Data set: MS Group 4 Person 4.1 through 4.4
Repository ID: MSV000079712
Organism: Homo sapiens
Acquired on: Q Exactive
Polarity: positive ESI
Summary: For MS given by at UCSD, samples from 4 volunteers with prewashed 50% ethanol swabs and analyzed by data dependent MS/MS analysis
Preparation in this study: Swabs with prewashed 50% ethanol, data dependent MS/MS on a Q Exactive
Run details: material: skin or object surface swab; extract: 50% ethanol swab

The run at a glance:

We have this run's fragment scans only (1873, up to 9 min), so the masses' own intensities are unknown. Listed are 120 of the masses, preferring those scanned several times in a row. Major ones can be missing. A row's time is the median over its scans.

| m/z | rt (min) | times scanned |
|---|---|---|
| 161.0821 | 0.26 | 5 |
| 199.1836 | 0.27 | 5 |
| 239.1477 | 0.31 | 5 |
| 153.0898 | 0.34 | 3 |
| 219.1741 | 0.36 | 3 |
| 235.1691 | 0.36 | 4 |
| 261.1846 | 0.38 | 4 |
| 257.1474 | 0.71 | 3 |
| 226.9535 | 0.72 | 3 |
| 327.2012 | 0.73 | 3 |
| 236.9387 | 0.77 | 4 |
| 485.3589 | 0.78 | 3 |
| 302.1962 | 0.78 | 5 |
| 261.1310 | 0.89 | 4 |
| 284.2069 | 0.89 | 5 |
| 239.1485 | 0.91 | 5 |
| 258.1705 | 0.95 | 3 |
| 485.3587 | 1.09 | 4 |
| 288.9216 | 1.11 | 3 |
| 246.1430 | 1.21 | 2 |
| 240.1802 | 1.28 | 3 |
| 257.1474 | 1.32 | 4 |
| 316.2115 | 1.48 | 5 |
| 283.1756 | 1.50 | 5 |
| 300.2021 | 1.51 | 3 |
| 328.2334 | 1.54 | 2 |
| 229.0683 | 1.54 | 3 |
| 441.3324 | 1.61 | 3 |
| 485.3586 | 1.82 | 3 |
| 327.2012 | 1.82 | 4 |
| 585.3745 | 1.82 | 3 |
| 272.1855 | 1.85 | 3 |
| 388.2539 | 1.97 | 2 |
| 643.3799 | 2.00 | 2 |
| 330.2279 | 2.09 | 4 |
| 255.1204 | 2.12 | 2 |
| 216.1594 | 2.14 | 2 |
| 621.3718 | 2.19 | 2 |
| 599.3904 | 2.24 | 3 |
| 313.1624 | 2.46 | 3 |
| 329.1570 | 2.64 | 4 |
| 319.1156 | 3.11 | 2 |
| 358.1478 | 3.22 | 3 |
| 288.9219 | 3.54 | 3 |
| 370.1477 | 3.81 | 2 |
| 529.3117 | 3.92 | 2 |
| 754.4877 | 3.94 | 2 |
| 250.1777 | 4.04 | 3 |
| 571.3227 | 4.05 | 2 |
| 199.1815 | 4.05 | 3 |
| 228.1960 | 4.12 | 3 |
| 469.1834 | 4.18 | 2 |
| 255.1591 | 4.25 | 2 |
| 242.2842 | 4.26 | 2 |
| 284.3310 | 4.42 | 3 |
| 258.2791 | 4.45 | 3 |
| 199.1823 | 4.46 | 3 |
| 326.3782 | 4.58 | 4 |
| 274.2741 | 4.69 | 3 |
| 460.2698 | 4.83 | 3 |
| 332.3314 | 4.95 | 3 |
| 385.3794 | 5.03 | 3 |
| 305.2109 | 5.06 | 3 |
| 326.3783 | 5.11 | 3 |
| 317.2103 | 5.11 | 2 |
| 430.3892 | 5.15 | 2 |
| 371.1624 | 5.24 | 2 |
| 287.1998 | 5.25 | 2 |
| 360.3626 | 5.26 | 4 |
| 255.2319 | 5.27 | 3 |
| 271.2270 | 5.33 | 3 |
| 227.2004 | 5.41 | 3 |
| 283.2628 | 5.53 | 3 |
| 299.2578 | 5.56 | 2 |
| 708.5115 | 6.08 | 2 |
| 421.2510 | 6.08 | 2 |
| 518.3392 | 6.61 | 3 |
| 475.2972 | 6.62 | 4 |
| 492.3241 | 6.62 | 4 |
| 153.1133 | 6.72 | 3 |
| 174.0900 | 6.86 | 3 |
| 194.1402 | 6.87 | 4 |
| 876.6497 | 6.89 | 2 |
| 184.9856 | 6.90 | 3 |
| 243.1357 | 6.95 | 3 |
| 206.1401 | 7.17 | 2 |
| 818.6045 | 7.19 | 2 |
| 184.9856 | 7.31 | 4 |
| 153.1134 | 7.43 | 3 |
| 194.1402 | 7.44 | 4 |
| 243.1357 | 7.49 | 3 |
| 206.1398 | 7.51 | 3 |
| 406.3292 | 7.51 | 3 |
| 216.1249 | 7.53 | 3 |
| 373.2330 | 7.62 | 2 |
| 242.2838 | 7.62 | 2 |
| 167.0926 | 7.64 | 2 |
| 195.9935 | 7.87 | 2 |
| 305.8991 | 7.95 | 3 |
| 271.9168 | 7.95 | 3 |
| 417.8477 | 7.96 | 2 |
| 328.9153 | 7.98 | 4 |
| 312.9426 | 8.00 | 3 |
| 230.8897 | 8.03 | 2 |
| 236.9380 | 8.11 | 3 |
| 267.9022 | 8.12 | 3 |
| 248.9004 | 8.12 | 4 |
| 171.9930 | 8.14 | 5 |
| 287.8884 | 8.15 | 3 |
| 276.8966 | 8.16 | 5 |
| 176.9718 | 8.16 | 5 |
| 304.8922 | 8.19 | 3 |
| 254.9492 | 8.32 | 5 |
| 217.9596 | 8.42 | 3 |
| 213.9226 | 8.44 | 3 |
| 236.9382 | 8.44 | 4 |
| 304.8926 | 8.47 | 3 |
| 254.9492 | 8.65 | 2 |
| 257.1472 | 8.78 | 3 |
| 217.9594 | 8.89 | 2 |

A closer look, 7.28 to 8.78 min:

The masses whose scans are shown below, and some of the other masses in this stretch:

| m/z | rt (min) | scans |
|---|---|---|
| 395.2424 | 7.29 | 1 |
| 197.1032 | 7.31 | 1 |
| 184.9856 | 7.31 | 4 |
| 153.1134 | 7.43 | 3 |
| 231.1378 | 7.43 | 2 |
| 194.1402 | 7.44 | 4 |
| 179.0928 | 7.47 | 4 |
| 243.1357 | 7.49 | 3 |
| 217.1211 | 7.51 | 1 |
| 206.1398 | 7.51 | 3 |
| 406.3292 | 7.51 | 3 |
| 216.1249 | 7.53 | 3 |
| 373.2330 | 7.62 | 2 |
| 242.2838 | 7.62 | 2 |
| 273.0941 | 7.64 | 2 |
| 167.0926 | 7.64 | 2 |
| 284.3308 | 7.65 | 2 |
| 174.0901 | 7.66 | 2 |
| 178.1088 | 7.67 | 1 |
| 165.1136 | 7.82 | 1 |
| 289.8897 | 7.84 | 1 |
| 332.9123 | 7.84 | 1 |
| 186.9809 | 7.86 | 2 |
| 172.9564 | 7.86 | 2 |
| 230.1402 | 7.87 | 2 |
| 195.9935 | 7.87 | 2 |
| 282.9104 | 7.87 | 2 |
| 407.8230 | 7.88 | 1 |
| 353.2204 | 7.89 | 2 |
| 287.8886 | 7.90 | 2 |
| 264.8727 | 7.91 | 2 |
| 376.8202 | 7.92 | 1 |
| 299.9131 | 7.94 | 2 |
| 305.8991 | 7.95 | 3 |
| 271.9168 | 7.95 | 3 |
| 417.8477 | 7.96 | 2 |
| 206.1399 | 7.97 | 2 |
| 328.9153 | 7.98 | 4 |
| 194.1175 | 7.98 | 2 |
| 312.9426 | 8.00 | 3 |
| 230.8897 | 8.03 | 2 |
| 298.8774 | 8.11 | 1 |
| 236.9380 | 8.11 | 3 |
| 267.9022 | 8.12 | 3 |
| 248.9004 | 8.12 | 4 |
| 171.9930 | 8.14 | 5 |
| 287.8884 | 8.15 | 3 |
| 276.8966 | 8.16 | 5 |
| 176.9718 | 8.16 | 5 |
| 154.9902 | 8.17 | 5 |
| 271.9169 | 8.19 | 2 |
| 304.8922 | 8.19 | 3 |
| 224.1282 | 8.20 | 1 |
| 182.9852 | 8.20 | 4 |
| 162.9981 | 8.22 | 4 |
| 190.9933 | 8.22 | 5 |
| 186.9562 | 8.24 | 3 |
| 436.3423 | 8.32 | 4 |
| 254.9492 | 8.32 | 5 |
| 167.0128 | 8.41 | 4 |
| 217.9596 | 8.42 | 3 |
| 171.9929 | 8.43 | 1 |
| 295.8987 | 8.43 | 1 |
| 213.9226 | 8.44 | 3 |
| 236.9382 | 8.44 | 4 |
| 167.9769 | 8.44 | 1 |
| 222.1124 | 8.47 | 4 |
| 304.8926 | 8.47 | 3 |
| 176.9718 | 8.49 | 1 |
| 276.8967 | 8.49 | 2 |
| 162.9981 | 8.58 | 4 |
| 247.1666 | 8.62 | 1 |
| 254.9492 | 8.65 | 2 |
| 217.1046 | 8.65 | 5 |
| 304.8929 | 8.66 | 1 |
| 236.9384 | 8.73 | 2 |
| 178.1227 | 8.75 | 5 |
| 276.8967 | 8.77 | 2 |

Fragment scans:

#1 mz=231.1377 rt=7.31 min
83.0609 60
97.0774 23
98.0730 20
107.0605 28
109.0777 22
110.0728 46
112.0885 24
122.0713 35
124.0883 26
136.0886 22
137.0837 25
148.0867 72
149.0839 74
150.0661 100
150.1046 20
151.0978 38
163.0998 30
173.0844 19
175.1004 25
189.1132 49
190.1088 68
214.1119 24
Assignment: Losses from the precursor: NH3 to 214.1119. Small ions: 83.0609 C4H7N2+.

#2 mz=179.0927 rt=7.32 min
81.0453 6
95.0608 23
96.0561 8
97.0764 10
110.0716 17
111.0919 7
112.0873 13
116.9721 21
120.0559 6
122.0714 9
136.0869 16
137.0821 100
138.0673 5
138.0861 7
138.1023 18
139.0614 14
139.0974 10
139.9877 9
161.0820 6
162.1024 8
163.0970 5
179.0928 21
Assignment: Likely formula C8H10N4O ([M+H]+, ion C8H11N4O+).
Assigned peaks: 81.0453 = C4H5N2+ (C4H6N2O lost); 95.0608 = C5H7N2+ (C3H4N2O lost); 96.0561 = C4H6N3+ (C4H5NO lost); 97.0764 = C5H9N2+ (C3H2N2O lost); 110.0716 = C5H8N3+ (C3H3NO lost); 111.0919 = C6H11N2+ (C2N2O lost); 112.0873 = C5H10N3+ (C3HNO lost); 120.0559 = C6H6N3+ (C2H5NO lost); 122.0714 = C6H8N3+ (C2H3NO lost); 136.0869 = C7H10N3+ (HNCO lost); 137.0821 = C6H9N4+ (C2H2O lost); 138.0673 = C6H8N3O+ (C2H3N lost); 139.0614 = C5H7N4O+ (C3H4 lost); 161.0820 = C8H9N4+ (H2O lost); 179.0928 = precursor

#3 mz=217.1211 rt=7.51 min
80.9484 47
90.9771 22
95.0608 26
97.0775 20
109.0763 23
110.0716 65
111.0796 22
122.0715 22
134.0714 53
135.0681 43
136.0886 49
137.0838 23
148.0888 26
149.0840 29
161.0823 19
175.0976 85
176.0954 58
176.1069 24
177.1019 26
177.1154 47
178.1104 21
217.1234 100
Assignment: Small ions: 134.0714 C7H8N3+, 122.0715 C6H8N3+, 110.0716 C5H8N3+, 109.0763 C6H9N2+, 95.0608 C5H7N2+. Commonly read as 110.0716 (histidine immonium), though other structures fit.

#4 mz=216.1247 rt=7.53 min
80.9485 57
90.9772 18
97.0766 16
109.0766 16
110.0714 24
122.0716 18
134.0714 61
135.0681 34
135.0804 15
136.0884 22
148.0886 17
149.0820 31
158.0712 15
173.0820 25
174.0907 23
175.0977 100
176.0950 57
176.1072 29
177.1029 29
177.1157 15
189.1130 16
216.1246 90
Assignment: Best ion formula, uncertain: C11H14N5+. The call may need more than this one scan.

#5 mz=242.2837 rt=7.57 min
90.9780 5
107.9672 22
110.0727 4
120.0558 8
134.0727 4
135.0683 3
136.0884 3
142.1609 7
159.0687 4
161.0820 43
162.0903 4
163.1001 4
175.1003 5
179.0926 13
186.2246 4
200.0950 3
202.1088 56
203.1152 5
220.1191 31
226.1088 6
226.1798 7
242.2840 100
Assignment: Best ion formula, uncertain: C16H36N+. Much of the strong signal is not assigned to this ion.

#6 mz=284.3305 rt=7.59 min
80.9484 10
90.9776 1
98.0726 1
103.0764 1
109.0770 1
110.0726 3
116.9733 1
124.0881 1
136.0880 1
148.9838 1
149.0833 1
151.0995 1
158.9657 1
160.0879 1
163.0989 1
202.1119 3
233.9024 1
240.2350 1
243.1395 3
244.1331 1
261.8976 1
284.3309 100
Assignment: Best ion formula, uncertain: C19H42N+. A better scan would help confirm this.

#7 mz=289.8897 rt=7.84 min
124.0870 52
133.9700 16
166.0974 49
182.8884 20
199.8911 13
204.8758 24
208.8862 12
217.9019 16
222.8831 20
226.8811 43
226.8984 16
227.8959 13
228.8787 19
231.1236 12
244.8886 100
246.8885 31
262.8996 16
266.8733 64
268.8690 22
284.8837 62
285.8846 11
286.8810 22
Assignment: Likely inorganic or metal-containing ion.

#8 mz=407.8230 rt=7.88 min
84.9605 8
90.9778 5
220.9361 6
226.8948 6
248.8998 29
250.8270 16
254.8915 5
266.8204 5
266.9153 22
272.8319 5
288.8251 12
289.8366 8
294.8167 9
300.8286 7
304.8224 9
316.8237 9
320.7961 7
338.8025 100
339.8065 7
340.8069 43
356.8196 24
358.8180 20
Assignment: Likely inorganic or metal-containing ion.

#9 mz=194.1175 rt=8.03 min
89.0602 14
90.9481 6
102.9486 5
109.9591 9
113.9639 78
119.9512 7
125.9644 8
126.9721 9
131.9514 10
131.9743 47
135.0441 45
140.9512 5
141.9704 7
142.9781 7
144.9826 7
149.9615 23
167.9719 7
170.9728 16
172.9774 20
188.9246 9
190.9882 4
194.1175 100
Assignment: Best ion formula, uncertain: C11H16NO2+. Much of the strong signal is not assigned to this ion.

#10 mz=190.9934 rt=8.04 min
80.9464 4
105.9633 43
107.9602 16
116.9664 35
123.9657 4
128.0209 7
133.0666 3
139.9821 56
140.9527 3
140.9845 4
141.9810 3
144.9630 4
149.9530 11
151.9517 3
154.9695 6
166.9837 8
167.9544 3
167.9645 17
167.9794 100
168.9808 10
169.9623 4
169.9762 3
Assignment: Likely inorganic or metal-containing ion.

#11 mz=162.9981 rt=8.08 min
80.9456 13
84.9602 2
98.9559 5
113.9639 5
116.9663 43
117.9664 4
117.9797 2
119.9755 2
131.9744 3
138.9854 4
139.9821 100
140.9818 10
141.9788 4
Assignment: Likely inorganic or metal-containing ion.

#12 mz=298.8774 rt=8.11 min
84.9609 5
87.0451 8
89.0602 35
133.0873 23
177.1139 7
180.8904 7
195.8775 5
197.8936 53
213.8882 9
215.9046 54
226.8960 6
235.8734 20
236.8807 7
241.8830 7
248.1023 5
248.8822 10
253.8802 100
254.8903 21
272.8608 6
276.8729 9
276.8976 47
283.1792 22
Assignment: Likely inorganic or metal-containing ion.

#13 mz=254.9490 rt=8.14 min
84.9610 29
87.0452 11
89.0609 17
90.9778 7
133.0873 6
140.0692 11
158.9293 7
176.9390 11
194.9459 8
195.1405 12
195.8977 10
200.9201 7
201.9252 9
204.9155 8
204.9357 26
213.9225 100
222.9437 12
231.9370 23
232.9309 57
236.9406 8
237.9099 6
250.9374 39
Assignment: Likely inorganic or metal-containing ion.

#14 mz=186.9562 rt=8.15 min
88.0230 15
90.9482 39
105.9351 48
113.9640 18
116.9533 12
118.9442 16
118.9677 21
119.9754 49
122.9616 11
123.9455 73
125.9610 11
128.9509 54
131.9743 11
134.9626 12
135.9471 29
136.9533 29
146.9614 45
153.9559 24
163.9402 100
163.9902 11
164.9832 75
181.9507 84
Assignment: Likely inorganic or metal-containing ion.

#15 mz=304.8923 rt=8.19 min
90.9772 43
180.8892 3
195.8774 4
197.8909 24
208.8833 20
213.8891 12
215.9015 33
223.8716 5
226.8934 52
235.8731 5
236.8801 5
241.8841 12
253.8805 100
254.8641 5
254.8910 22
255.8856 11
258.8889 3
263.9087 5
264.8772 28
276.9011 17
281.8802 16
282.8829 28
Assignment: Likely inorganic or metal-containing ion.

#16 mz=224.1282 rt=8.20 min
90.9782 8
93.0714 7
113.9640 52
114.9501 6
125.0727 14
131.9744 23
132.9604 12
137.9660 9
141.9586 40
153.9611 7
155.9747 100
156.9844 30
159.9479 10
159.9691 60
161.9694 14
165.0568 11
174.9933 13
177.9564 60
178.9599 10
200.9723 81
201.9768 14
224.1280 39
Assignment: Best ion formula, uncertain: C12H18NO3+. The call may need more than this one scan. Much of the strong signal is not assigned to this ion.

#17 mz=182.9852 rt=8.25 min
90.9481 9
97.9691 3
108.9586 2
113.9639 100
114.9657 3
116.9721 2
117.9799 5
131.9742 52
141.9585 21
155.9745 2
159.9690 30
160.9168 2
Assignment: Likely inorganic or metal-containing ion.

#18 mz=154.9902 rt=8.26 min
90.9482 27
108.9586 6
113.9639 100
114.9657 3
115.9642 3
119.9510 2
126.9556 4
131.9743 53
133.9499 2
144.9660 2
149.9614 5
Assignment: Likely inorganic or metal-containing ion.

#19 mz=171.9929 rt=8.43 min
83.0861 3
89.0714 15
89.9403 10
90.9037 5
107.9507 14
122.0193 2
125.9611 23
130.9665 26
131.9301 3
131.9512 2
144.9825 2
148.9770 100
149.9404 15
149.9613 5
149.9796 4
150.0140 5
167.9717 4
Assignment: Likely inorganic or metal-containing ion.

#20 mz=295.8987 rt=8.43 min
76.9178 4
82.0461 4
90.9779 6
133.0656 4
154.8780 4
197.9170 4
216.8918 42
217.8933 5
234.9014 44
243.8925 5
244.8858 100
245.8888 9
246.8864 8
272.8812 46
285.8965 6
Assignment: Likely inorganic or metal-containing ion.

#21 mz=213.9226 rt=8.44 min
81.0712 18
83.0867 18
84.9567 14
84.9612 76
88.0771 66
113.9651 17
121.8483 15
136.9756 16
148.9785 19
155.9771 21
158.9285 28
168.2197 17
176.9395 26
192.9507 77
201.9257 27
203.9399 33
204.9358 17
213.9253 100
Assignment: Likely inorganic or metal-containing ion.

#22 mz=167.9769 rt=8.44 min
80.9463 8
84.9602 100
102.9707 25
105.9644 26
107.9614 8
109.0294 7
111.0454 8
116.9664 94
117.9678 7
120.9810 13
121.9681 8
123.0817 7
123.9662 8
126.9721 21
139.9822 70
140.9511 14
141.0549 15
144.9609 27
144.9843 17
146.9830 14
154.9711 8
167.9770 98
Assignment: Likely inorganic or metal-containing ion.

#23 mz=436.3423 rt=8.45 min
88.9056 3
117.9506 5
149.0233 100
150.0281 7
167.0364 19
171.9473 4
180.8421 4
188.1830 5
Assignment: Likely formula C26H42O4 ([M+NH4]+, ion C26H46NO4+). Class: Benzene and substituted derivatives.
Ranked candidates for C26H42O4 [M+NH4]+: Dinonyl phthalate, CCCCCCCCCOC(=O)c1ccccc1C(=O)OCCCCCCCCC: 10%; dinonan-2-yl benzene-1,3-dicarboxylate, CCCCCCCC(C)OC(=O)c1cccc(C(=O)OC(C)CCCCCCC)c1: 3%; Di(2,6-dimethyl-4-heptyl) phthalate, CC(C)CC(CC(C)C)OC(=O)c1ccccc1C(=O)OC(CC(C)C)CC(C)C: 3%; not listed: 84%
Assigned peaks: 149.0233 = C8H5O3+

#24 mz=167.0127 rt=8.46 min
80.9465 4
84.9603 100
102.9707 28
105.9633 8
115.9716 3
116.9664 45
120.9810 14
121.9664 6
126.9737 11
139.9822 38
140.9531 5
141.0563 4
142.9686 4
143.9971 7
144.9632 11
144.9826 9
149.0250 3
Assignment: Likely inorganic or metal-containing ion.

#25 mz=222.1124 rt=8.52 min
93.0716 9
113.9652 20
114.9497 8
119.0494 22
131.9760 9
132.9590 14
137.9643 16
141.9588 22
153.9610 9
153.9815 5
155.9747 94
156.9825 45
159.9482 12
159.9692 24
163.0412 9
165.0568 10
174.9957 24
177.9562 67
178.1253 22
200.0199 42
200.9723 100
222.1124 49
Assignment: Best ion formula, uncertain: C12H16NO3+. The call may need more than this one scan. Much of the strong signal is not assigned to this ion.

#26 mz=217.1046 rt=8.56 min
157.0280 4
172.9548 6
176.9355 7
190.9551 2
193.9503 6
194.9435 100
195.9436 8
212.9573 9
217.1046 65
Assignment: Likely inorganic or metal-containing ion.

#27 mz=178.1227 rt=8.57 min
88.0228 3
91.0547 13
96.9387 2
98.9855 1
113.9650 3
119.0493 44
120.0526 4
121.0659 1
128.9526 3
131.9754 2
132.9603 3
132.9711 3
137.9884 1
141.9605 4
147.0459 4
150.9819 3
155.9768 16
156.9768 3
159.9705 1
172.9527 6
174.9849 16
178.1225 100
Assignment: Best ion formula, uncertain: C11H16NO+.
Assigned peaks: 91.0547 = C7H7+ (C4H9NO lost); 119.0493 = C8H7O+ (C3H9N lost); 178.1225 = precursor

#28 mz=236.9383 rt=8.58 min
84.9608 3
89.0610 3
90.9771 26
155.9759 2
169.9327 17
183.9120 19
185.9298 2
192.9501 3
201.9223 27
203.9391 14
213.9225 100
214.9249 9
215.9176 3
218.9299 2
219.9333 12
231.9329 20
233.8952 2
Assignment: Likely inorganic or metal-containing ion.

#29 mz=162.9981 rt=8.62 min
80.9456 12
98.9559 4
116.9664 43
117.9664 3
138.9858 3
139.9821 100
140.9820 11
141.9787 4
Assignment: Likely inorganic or metal-containing ion.

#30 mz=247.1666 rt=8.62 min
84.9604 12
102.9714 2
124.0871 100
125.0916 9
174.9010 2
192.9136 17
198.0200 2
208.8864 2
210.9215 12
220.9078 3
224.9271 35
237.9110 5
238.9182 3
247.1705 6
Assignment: Best ion formula, uncertain: C12H19N6+.
Assigned peaks: 124.0871 = C6H10N3+ (C6H9N3 lost)

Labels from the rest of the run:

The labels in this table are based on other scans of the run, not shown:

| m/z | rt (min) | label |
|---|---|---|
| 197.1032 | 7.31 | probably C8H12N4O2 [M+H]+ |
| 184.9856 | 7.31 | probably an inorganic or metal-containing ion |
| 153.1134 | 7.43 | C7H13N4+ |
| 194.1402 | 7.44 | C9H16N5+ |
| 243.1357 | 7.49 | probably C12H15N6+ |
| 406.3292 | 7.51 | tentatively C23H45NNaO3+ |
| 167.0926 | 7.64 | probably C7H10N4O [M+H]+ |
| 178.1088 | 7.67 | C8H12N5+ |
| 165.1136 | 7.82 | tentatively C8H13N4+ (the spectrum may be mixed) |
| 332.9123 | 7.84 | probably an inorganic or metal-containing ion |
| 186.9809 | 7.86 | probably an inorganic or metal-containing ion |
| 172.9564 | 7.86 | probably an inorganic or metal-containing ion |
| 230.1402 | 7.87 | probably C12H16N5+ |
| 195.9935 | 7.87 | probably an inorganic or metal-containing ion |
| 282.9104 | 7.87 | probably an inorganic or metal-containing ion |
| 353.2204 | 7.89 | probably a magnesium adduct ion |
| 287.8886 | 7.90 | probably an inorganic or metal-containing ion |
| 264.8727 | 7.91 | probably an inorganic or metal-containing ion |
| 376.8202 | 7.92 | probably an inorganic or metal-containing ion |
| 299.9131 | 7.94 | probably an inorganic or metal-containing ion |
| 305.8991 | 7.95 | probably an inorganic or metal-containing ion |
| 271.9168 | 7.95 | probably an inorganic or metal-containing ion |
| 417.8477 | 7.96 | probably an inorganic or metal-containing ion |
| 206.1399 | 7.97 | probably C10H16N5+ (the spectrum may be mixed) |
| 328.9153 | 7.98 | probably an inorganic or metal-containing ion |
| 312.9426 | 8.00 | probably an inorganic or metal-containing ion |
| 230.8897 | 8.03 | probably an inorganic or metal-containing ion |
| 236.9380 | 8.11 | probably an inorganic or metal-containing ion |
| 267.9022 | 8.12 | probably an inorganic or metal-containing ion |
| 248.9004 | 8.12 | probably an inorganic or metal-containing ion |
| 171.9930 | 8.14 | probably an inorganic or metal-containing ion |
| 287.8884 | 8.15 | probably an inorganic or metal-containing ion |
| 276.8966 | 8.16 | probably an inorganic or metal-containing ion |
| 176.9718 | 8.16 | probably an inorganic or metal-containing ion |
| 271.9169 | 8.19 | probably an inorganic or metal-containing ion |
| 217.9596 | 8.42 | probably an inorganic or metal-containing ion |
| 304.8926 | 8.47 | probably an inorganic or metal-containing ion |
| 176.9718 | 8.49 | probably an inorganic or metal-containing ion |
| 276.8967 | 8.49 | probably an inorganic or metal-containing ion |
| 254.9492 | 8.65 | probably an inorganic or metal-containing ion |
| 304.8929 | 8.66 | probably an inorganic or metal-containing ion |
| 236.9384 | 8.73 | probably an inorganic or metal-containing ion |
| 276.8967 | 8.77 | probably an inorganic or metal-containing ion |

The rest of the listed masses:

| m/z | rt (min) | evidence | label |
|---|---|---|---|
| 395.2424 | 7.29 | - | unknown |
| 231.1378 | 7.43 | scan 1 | unknown |
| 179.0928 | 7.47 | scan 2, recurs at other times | probably C8H10N4O [M+H]+ (perhaps background, or a peak's tail) |
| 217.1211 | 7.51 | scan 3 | unknown |
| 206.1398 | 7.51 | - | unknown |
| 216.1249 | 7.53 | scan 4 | tentatively C11H14N5+ |
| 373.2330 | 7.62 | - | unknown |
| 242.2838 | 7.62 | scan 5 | tentatively C16H36N+ (the spectrum may be mixed) |
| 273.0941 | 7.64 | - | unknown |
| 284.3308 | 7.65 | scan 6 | tentatively C19H42N+ |
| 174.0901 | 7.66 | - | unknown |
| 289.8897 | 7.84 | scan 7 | probably an inorganic or metal-containing ion |
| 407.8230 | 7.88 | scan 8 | probably an inorganic or metal-containing ion |
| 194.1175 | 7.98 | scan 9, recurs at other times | tentatively C11H16NO2+ (the spectrum may be mixed) (perhaps background, or a peak's tail) |
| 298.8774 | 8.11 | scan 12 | probably an inorganic or metal-containing ion |
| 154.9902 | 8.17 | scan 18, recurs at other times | probably an inorganic or metal-containing ion (perhaps background, or a peak's tail) |
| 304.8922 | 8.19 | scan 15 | probably an inorganic or metal-containing ion |
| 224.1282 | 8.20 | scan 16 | tentatively C12H18NO3+ (the spectrum may be mixed) |
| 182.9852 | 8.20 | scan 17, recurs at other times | probably an inorganic or metal-containing ion (perhaps background, or a peak's tail) |
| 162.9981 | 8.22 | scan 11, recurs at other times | probably an inorganic or metal-containing ion (perhaps background, or a peak's tail) |
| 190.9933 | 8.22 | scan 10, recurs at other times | probably an inorganic or metal-containing ion (perhaps background, or a peak's tail) |
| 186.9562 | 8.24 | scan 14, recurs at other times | probably an inorganic or metal-containing ion (perhaps background, or a peak's tail) |
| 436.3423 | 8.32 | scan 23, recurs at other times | probably C26H42O4 [M+NH4]+ (perhaps background, or a peak's tail) |
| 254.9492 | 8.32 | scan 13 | probably an inorganic or metal-containing ion |
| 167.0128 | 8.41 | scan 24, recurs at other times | probably an inorganic or metal-containing ion (perhaps background, or a peak's tail) |
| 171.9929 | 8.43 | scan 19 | probably an inorganic or metal-containing ion |
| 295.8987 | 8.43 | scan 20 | probably an inorganic or metal-containing ion |
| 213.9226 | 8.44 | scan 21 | probably an inorganic or metal-containing ion |
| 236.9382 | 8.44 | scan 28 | probably an inorganic or metal-containing ion |
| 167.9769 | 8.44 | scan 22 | probably an inorganic or metal-containing ion |
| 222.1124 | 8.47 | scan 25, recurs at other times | tentatively C12H16NO3+ (the spectrum may be mixed) (perhaps background, or a peak's tail) |
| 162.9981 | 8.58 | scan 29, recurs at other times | probably an inorganic or metal-containing ion (perhaps background, or a peak's tail) |
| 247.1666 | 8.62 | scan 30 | tentatively C12H19N6+ |
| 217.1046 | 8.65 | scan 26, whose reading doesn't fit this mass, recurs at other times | unknown (perhaps background, or a peak's tail) |
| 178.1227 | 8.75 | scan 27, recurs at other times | tentatively C11H16NO+ (perhaps background, or a peak's tail) |